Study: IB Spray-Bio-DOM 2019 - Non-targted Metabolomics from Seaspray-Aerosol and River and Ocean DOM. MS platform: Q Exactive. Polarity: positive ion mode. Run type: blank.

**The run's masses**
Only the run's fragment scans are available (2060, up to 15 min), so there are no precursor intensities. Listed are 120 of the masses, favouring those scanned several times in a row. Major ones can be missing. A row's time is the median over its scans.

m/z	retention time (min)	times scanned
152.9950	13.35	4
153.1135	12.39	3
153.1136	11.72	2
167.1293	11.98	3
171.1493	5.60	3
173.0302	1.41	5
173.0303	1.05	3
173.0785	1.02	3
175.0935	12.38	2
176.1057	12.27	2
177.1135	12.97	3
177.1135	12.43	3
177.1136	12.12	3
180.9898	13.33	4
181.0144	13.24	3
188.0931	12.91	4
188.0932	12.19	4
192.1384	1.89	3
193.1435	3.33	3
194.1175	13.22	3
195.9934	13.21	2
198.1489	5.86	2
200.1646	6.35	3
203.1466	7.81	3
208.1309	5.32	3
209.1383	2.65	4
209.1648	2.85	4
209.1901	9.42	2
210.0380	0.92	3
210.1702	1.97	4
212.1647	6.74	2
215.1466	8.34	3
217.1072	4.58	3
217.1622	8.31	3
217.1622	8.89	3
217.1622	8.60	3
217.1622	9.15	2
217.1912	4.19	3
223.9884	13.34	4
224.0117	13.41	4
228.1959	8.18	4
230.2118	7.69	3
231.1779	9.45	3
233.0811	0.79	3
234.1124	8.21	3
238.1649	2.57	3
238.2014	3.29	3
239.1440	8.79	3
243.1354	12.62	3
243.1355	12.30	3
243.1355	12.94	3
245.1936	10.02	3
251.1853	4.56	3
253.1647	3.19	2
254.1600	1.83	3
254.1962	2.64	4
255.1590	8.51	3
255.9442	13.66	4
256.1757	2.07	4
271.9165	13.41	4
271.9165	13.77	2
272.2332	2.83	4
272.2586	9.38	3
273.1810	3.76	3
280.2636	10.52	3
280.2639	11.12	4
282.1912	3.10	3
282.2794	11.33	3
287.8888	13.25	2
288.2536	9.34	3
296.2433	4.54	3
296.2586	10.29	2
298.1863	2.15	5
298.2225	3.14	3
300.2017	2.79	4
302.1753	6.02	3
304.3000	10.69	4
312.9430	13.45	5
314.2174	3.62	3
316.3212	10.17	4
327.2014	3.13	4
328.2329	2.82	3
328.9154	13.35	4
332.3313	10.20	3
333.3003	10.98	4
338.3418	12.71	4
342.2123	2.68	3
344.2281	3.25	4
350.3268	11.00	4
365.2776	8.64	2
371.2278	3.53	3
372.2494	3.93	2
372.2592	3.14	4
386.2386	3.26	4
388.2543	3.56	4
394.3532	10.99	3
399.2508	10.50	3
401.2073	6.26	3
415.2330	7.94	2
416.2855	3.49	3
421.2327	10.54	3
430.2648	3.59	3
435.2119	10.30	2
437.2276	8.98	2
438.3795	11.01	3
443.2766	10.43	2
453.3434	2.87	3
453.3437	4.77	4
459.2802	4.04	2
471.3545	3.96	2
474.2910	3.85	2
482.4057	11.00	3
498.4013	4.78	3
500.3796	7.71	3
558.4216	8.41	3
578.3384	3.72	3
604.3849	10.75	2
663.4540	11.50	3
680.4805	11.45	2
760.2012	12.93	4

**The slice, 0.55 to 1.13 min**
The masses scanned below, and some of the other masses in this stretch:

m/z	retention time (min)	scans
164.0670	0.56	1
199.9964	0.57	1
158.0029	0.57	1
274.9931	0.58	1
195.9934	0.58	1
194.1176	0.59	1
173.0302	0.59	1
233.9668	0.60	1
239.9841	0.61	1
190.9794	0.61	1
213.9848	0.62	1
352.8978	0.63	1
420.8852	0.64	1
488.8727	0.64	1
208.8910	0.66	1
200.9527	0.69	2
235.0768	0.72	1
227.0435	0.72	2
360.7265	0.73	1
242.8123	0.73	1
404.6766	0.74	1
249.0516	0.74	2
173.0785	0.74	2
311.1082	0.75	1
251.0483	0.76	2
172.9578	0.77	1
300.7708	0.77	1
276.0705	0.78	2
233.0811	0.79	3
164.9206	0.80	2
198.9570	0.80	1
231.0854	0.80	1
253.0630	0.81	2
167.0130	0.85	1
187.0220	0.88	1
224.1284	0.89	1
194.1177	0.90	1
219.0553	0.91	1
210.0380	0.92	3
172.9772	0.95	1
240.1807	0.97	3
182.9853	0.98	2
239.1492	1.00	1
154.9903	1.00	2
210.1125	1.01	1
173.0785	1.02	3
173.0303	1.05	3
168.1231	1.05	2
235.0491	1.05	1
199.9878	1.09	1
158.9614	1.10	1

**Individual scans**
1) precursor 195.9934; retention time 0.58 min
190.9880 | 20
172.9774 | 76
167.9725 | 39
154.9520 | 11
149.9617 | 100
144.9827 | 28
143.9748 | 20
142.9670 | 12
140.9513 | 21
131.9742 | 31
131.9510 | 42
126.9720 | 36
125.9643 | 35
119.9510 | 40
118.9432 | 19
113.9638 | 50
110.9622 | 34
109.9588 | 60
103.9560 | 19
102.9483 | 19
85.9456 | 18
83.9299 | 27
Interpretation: Likely inorganic or metal-containing ion. Confidence 0.80.

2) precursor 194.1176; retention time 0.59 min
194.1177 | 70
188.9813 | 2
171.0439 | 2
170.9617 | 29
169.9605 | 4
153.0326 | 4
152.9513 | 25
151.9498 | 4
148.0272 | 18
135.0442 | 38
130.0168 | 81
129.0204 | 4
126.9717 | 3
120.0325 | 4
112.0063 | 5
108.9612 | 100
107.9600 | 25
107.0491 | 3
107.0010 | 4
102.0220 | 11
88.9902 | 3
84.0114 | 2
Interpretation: Composition C11H16NO2+; not identified further. A better scan would help confirm this. Much of the strong signal is not assigned to this ion.

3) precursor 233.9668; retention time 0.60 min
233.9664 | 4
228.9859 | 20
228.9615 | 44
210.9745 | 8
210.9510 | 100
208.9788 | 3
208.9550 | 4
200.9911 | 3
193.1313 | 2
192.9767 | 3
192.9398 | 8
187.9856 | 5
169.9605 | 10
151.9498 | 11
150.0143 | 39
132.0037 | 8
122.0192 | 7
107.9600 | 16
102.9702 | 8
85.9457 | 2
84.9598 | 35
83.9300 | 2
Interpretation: Likely inorganic or metal-containing ion. Confidence 0.80.

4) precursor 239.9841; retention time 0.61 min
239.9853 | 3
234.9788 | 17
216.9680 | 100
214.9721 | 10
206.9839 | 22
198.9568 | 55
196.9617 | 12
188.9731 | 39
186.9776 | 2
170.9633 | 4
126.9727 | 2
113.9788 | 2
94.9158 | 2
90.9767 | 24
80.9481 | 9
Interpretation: Likely inorganic or metal-containing ion. Confidence 0.80.

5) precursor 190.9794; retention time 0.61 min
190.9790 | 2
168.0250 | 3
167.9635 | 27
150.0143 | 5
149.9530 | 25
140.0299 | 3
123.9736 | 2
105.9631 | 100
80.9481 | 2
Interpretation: Likely inorganic or metal-containing ion. Confidence 0.80.

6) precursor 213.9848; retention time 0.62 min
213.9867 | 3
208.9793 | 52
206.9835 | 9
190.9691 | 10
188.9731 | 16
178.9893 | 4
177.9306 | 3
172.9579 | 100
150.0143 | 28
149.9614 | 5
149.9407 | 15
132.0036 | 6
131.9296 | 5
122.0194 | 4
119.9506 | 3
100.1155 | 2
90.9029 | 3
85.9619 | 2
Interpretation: Likely inorganic or metal-containing ion. Confidence 0.80.

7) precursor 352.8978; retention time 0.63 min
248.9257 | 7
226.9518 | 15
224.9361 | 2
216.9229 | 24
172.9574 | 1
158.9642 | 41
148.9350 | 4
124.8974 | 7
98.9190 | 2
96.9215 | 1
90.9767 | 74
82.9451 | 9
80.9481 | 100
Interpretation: Likely inorganic or metal-containing ion. Confidence 0.80.

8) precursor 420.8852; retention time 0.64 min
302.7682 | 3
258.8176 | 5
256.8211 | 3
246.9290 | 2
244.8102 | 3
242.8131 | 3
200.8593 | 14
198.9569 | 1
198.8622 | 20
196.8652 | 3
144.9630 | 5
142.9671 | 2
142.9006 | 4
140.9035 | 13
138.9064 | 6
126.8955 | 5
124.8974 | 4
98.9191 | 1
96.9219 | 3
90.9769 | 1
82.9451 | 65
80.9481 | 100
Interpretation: Likely inorganic or metal-containing ion. Confidence 0.80.

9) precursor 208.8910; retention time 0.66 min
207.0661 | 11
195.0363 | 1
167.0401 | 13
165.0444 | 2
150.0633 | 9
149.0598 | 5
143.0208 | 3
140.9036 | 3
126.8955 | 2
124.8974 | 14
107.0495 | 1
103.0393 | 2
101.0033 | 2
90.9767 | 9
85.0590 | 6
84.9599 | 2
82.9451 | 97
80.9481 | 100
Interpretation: Likely inorganic or metal-containing ion. Confidence 0.80.

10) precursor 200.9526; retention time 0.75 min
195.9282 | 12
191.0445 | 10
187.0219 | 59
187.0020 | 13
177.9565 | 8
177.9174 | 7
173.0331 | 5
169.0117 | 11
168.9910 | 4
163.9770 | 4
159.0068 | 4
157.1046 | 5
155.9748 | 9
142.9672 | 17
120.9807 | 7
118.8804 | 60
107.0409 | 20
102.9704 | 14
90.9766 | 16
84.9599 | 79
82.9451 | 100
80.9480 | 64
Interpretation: Likely inorganic or metal-containing ion. Confidence 0.65.

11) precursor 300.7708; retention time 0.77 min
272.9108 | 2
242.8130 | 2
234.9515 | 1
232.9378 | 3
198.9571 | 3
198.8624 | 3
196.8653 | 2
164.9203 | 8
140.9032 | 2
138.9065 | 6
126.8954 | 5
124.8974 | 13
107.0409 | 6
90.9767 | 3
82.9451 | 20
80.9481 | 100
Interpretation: Likely inorganic or metal-containing ion. Confidence 0.80.

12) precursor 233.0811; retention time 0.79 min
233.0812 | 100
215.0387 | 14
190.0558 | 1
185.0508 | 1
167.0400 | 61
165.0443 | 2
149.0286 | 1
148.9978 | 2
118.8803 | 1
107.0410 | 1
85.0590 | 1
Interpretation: Best ion formula, uncertain: C13H13O4+. Another ion of the same compound would help confirm this.

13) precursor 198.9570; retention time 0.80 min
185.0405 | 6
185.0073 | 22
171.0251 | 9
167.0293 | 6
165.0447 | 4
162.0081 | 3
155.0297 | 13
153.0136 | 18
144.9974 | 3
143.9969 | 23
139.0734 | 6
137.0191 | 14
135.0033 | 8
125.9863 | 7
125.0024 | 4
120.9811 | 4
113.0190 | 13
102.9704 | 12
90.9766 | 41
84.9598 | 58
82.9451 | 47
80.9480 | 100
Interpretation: Likely inorganic or metal-containing ion. A better scan would help confirm this. Confidence 0.78.

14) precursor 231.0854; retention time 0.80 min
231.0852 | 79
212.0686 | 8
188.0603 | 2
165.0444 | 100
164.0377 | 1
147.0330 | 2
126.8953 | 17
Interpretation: Best ion formula, uncertain: C9H12N4NaO2+. Another ion of the same compound would help confirm this. Much of the strong signal is not assigned to this ion.

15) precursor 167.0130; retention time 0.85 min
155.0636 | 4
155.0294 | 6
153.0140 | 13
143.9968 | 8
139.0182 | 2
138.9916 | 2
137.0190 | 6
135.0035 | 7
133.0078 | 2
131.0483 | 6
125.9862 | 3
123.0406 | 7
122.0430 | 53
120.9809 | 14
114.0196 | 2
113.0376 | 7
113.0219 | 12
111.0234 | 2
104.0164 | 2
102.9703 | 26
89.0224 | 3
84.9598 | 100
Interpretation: Likely inorganic or metal-containing ion. A better scan would help confirm this. Confidence 0.78.

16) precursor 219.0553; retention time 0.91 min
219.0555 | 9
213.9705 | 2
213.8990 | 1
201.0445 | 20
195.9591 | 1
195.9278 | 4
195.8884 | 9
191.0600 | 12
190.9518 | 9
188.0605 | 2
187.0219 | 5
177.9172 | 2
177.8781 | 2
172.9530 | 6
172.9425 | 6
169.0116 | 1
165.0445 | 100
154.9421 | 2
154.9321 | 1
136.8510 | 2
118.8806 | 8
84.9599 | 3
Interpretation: Precursor loses H2O to 201.0445, CO to 191.0600.

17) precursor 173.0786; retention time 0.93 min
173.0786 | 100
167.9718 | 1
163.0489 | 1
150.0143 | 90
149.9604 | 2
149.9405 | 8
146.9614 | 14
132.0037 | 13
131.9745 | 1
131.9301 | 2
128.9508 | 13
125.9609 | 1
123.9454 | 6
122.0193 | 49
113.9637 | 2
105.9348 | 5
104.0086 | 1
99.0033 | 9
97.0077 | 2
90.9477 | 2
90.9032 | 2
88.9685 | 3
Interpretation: Best ion formula, uncertain: C6H14NaO4+. A better scan would help confirm this. Much of the strong signal is not assigned to this ion.

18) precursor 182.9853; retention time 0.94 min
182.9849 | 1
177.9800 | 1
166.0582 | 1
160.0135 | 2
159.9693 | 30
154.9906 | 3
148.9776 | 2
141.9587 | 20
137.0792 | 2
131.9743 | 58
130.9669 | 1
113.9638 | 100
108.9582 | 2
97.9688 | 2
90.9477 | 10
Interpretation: Likely inorganic or metal-containing ion. Confidence 0.80.

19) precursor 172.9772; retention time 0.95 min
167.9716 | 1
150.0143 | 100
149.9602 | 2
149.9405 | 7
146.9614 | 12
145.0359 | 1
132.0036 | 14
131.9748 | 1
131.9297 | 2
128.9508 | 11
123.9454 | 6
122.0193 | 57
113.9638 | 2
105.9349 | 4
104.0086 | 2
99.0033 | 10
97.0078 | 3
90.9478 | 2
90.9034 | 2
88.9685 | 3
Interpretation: Likely inorganic or metal-containing ion. Confidence 0.80.

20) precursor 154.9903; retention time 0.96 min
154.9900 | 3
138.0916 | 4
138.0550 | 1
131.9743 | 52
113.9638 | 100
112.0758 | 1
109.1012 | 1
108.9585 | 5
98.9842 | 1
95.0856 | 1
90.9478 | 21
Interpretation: Likely inorganic or metal-containing ion. Confidence 0.80.

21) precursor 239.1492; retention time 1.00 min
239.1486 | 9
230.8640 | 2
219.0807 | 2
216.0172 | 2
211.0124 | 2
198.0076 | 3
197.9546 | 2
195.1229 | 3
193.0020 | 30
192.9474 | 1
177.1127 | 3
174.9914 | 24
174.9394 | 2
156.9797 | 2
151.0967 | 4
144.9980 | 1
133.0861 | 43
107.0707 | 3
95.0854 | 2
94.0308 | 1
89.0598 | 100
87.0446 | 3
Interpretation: Tentatively pentaethylene glycol, OCCOCCOCCOCCOCCO (C10H22O6, [M+H]+). Confidence 0.52.
Peaks:
  89.0598: C4H9O2+
  133.0861: C6H13O3+
  239.1486: precursor
Candidates for C10H22O6 [M+H]+, with the chance of each:
  pentaethylene glycol, OCCOCCOCCOCCOCCO 0.52
  something else 0.48

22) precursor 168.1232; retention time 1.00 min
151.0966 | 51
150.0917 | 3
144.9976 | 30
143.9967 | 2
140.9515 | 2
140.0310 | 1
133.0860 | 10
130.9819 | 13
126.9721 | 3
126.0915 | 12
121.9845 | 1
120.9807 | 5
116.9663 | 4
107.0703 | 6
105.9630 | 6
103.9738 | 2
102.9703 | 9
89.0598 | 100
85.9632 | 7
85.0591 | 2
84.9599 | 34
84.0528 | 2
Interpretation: [M+NH4]+ of C6H14O4, probably Triethylene glycol, OCCOCCOCCO. Confidence 0.80. Class: Organooxygen compounds.
Peaks:
  89.0598: C4H9O2+
  107.0703: C4H11O3+
  133.0860: C6H13O3+
  151.0966: C6H15O4+
Candidates for C6H14O4 [M+NH4]+, with the chance of each:
  Triethylene glycol, OCCOCCOCCO 0.80
  something else 0.20

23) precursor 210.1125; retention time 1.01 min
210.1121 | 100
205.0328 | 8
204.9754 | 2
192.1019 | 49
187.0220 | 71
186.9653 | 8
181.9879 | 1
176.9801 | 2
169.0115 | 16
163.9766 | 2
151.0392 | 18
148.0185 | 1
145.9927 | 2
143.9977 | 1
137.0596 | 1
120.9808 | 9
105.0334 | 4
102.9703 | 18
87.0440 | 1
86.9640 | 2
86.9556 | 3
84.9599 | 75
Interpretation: Best ion formula, uncertain: C11H16NO3+. Much of the strong signal is not assigned to this ion.

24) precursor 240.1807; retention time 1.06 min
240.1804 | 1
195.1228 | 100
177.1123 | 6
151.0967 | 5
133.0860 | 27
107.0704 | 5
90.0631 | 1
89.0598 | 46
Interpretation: [M+NH4]+ of C10H22O5, probably 3,6,9,12-Tetraoxatetradecan-1-ol, CCOCCOCCOCCOCCO. Confidence 0.73. Class: Organooxygen compounds.
Peaks:
  89.0598: C4H9O2+
  107.0704: C4H11O3+
  151.0967: C6H15O4+
  177.1123: C8H17O4+
  195.1228: C8H19O5+
  240.1804: precursor
Candidates for C10H22O5 [M+NH4]+, with the chance of each:
  3,6,9,12-Tetraoxatetradecan-1-ol, CCOCCOCCOCCOCCO 0.73
  something else 0.27

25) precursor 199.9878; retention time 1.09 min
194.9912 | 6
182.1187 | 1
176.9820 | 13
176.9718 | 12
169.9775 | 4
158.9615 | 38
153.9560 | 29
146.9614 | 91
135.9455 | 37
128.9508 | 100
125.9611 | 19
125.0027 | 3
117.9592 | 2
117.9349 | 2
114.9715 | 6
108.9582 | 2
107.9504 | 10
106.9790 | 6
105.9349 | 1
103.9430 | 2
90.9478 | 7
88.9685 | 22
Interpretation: Likely inorganic or metal-containing ion. Confidence 0.80.

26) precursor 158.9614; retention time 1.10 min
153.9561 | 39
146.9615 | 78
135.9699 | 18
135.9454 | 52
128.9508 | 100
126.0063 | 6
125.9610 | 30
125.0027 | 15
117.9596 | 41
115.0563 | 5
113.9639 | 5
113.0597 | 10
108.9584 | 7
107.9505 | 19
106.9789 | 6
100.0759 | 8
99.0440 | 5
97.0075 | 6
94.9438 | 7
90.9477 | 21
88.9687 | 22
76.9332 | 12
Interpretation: Likely salt cluster ion. Confidence 0.80.

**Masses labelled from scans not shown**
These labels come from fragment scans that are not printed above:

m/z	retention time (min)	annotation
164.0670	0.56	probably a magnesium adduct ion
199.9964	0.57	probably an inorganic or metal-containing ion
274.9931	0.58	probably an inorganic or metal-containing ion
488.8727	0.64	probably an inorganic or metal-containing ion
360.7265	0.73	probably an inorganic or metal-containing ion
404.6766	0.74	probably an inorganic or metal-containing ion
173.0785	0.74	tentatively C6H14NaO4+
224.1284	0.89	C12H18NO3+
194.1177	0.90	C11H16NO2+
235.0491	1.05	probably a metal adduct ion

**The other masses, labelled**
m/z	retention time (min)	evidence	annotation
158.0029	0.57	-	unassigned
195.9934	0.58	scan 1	probably an inorganic or metal-containing ion
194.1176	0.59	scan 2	probably C11H16NO2+ (the spectrum may be mixed)
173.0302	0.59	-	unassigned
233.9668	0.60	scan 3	probably an inorganic or metal-containing ion
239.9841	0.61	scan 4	probably an inorganic or metal-containing ion
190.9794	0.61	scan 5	probably an inorganic or metal-containing ion
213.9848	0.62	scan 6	probably an inorganic or metal-containing ion
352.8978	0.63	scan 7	probably an inorganic or metal-containing ion
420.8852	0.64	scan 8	probably an inorganic or metal-containing ion
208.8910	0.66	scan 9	probably an inorganic or metal-containing ion
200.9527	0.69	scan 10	probably an inorganic or metal-containing ion
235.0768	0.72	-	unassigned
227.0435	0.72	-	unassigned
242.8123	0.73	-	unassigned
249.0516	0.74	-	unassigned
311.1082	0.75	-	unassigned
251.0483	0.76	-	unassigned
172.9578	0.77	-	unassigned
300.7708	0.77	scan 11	probably an inorganic or metal-containing ion
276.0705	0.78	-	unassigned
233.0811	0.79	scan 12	tentatively C13H13O4+
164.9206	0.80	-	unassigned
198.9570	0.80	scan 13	probably an inorganic or metal-containing ion
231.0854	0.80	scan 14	tentatively C9H12N4NaO2+ (the spectrum may be mixed)
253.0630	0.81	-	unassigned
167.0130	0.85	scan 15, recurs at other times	probably an inorganic or metal-containing ion (perhaps background, or a peak's tail)
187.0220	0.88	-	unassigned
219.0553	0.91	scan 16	unassigned
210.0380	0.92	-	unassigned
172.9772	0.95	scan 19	probably an inorganic or metal-containing ion
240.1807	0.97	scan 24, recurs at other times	likely 3,6,9,12-Tetraoxatetradecan-1-ol, C10H22O5 [M+NH4]+, usually a lab contaminant (perhaps background, or a peak's tail)
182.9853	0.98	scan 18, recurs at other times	probably an inorganic or metal-containing ion (perhaps background, or a peak's tail)
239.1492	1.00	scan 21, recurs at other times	tentatively pentaethylene glycol, C10H22O6 [M+H]+, usually a lab contaminant (perhaps background, or a peak's tail)
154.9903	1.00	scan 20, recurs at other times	probably an inorganic or metal-containing ion (perhaps background, or a peak's tail)
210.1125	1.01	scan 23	tentatively C11H16NO3+ (the spectrum may be mixed)
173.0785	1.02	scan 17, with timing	probably [M+Na]+ of the molecule that gives 168.1231 (likely Triethylene glycol), usually a lab contaminant
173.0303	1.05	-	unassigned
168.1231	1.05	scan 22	likely Triethylene glycol, C6H14O4 [M+NH4]+, usually a lab contaminant
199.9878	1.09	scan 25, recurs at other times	probably an inorganic or metal-containing ion (perhaps background, or a peak's tail)
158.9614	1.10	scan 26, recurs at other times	probably a salt cluster ion (perhaps background, or a peak's tail)

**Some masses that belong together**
- At 1.05 min, 2 masses probably come from one molecule, likely Triethylene glycol (C6H14O4), usually a lab contaminant: 168.1231 [M+NH4]+ and 173.0785 [M+Na]+.